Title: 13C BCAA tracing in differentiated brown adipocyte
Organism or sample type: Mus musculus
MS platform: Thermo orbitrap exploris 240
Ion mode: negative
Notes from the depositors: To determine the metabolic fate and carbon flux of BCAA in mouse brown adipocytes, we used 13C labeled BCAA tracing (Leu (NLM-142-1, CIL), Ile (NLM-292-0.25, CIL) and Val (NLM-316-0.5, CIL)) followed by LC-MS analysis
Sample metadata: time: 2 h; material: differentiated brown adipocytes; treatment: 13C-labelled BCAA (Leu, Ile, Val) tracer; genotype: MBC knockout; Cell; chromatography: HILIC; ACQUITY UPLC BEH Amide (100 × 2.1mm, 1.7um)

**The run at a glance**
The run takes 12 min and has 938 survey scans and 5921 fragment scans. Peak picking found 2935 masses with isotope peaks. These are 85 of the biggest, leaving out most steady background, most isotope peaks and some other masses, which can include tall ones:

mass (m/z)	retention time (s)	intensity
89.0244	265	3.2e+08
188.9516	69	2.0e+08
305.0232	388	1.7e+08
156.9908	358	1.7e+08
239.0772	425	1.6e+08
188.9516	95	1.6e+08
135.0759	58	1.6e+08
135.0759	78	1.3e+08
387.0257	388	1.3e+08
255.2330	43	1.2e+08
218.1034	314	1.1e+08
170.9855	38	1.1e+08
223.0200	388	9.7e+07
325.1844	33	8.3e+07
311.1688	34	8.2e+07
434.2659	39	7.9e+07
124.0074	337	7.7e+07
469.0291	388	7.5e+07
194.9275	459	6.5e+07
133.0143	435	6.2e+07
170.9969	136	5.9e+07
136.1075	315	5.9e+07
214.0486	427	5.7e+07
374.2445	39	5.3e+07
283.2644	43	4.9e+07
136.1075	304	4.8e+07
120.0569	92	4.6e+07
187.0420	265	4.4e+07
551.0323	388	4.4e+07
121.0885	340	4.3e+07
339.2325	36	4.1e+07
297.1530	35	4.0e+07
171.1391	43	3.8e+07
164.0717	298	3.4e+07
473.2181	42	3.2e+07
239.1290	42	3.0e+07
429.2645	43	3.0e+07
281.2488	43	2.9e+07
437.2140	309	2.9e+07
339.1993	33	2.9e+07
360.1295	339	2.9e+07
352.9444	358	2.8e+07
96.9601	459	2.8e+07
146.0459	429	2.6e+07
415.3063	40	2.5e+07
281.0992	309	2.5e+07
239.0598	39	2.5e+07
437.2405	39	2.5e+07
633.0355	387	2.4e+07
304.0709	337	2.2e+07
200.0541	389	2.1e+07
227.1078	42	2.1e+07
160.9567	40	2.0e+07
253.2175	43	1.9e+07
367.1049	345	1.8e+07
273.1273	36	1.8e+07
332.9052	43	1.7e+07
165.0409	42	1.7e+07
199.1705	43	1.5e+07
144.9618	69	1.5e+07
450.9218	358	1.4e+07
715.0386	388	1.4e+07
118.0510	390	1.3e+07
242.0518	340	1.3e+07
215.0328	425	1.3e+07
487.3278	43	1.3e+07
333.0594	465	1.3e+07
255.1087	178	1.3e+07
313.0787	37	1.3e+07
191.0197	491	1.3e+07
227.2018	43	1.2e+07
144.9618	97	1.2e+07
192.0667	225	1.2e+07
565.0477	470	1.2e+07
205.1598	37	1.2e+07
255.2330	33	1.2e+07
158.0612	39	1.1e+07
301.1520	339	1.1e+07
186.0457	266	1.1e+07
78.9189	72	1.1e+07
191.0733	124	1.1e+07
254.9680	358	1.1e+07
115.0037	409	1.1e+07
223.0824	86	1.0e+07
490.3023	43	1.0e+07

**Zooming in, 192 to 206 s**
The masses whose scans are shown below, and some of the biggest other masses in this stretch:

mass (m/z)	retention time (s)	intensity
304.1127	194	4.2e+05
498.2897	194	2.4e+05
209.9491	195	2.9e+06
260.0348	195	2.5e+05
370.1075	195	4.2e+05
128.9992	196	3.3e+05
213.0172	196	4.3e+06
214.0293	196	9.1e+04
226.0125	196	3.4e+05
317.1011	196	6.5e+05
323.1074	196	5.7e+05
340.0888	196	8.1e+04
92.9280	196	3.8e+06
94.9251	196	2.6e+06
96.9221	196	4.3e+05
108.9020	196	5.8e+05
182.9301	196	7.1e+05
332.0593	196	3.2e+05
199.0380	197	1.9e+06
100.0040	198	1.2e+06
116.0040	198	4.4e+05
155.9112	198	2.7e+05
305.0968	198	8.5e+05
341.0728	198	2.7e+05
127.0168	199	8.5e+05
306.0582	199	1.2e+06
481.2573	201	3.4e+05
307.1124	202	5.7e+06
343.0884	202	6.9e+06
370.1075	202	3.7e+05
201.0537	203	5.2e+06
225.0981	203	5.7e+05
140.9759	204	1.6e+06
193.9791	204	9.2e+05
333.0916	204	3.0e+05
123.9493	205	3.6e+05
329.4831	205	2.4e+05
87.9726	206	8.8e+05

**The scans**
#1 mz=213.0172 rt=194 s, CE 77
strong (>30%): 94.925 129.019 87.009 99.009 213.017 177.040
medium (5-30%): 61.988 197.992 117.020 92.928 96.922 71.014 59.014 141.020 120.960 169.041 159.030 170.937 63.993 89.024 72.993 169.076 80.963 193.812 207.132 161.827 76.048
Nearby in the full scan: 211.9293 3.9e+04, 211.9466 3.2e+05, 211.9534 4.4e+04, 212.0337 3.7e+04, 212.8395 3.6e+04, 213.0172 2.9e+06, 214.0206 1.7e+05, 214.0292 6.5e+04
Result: Ion formula C6H10ClO6-; adduct and structure open.
Annotated peaks:
59.014: C2H3O2-
71.014: C3H3O2-
72.993: C2HO3-
87.009: C3H3O3-
89.024: C3H5O3-
99.009: C4H3O3-
117.020: C4H5O4-
129.019: C5H5O4-
141.020: C6H5O4-
159.030: C6H7O5-
177.040: C6H9O6-
213.017: C6H10ClO6- precursor

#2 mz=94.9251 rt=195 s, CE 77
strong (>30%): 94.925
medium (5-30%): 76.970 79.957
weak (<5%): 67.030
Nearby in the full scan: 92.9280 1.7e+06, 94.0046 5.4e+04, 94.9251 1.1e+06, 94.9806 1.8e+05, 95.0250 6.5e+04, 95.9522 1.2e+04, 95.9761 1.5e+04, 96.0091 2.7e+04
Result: Likely inorganic or metal-containing ion.

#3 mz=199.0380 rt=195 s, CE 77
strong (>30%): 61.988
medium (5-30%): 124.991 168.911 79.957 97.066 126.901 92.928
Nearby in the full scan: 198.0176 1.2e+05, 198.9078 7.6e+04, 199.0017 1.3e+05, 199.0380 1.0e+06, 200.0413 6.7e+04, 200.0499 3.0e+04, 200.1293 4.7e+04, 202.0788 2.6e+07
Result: Best ion formula, uncertain: C6H12ClO5-. This ion alone may not settle the call. Some main peaks are unassigned, so the spectrum may be mixed.

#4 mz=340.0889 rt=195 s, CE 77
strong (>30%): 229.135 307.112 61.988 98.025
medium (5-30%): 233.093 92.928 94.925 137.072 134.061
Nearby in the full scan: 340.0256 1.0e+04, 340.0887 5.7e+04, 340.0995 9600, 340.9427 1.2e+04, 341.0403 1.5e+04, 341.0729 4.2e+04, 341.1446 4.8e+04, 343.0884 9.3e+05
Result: Best ion formula, uncertain: C15H19ClN3O2S-. This ion alone may not settle the call.
Annotated peaks:
98.025: C4H4NO2-
134.061: C8H8NO-
137.072: C7H9N2O-
229.135: C14H17N2O-

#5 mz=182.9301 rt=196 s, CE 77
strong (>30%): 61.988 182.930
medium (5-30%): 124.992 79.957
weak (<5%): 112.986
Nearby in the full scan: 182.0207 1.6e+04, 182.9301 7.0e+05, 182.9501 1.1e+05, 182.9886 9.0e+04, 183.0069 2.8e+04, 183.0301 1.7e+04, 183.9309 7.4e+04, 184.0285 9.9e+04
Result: Likely inorganic or metal-containing ion. This scan alone may not settle the call.

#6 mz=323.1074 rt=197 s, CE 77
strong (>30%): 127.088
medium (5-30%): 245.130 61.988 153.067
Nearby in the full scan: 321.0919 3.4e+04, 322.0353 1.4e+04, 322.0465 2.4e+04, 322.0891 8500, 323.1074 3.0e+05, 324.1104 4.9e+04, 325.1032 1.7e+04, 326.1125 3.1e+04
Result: Best ion formula, uncertain: C15H19N2O4S-.
Possible structures for C15H20N2O4S [M-H]- (probability):
0.14 CC(C)(S)C(NC(=O)CNC(=O)Cc1ccccc1)C(=O)O (in silico)
0.86 none of these
Annotated peaks:
127.088: C6H11N2O-
153.067: C7H9N2O2-
245.130: C14H17N2O2-

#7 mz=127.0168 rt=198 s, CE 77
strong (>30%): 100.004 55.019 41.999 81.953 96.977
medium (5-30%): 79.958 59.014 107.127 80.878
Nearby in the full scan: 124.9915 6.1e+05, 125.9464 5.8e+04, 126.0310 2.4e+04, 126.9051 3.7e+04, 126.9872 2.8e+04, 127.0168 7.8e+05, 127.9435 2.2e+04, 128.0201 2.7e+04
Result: Likely formula C4H4N2O3 ([M-H]-, ion C4H3N2O3-).
Annotated peaks:
41.999: CNO-
55.019: C3H3O-
59.014: C2H3O2-
100.004: C3H2NO3-

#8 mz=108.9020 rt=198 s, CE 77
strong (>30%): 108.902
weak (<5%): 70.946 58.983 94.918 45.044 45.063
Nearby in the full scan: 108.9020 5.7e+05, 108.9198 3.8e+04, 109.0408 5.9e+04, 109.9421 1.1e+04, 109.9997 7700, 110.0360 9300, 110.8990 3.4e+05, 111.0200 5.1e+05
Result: Likely inorganic or metal-containing ion.

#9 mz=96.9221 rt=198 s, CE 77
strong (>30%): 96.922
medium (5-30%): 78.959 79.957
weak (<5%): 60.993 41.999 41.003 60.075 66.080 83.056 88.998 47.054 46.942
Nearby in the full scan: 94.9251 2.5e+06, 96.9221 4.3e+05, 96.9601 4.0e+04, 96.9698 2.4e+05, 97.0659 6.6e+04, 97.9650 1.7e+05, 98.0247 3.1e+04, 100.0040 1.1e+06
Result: Likely inorganic or metal-containing ion.

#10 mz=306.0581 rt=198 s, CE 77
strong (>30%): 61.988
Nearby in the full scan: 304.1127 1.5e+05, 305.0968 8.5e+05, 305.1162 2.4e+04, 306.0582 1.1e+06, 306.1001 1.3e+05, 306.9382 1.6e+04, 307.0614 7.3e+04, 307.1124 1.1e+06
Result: Tentative formulas, best first: C9H12N3O9- 0.80; C15H10F2NO4- 0.17.

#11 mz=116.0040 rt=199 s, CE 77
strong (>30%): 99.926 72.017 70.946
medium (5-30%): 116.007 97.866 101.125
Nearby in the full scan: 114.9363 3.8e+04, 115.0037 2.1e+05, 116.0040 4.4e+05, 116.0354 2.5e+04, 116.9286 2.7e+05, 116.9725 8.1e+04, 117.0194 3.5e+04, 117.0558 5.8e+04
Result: Likely inorganic or metal-containing ion.

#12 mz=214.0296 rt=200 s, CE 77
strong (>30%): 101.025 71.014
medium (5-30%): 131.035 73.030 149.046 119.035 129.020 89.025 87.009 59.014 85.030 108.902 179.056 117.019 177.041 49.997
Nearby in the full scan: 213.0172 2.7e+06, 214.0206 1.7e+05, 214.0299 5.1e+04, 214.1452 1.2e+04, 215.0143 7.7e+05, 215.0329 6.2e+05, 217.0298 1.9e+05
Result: By mass alone: 101.025 C4H5O3-, 87.009 C3H3O3-, 85.030 C4H5O2-, 73.030 C3H5O2-, 71.014 C3H3O2-, 59.014 C2H3O2-. The spectrum may be mixed.

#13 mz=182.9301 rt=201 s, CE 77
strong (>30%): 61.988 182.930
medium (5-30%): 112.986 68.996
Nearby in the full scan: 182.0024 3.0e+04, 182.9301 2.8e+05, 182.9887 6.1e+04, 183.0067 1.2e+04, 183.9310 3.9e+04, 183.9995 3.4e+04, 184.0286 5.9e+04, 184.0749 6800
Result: Likely inorganic or metal-containing ion. This scan alone may not settle the call.

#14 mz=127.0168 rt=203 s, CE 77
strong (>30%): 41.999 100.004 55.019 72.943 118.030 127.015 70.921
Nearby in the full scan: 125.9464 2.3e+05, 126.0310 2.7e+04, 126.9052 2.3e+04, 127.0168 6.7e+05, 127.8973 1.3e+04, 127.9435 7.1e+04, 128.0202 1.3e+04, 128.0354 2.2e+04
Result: Best ion formula, uncertain: C4H3N2O3-.
Annotated peaks:
41.999: CNO-
55.019: C3H3O-
100.004: C3H2NO3-
127.015: C4H3N2O3- precursor

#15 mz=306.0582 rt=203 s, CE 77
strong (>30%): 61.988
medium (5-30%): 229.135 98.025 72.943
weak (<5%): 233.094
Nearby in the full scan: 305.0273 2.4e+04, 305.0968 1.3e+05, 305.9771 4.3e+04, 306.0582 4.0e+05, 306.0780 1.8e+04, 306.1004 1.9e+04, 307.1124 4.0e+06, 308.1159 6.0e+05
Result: Tentative formulas, best first: C9H12N3O9- 0.59. By mass alone: 98.025 C4H4NO2-.

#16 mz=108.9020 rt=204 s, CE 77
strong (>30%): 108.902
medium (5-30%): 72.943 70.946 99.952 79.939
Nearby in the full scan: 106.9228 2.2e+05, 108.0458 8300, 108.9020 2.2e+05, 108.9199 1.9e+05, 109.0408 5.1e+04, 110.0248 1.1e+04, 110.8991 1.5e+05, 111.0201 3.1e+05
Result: Likely inorganic or metal-containing ion. The spectrum may be mixed.

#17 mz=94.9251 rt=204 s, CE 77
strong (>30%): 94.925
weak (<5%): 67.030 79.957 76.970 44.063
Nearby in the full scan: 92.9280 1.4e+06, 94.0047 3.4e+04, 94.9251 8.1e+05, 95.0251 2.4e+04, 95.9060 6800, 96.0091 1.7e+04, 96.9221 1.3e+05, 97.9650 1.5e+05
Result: Likely inorganic or metal-containing ion. This scan alone may not settle the call.

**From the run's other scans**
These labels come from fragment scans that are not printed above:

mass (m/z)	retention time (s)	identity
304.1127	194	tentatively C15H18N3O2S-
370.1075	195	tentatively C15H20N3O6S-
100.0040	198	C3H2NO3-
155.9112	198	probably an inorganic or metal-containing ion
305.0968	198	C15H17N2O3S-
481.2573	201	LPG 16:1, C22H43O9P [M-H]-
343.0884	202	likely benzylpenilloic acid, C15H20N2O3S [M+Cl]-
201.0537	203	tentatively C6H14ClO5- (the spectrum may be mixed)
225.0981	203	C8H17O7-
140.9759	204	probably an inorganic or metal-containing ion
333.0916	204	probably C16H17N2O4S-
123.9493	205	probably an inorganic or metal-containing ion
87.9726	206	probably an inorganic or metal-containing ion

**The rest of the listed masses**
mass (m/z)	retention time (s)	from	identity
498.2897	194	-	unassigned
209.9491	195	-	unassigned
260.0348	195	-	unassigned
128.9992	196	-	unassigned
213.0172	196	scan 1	C6H10ClO6-
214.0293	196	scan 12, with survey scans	probably an isotope peak of 212.0335
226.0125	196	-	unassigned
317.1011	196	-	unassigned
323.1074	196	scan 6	tentatively C15H19N2O4S-
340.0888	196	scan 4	tentatively C15H19ClN3O2S-
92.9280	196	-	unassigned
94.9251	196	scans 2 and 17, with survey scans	probably an isotope peak of 92.9280
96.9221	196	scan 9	probably an inorganic or metal-containing ion
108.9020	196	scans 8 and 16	probably an inorganic or metal-containing ion
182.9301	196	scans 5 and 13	probably an inorganic or metal-containing ion
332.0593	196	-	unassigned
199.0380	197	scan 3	tentatively C6H12ClO5- (the spectrum may be mixed)
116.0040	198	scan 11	probably an inorganic or metal-containing ion
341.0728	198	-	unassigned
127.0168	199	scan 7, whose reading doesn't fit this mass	unassigned
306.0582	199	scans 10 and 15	unassigned
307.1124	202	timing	probably [M-H]- of the molecule that gives 343.0884 (likely benzylpenilloic acid)
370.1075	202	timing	probably [M+NO3]- of the molecule that gives 343.0884 (likely benzylpenilloic acid)
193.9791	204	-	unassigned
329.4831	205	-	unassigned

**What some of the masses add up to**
- At 202 s, 3 masses probably come from one molecule, likely benzylpenilloic acid (C15H20N2O3S): 343.0884 [M+Cl]-, 307.1124 [M-H]- and 370.1075 [M+NO3]-.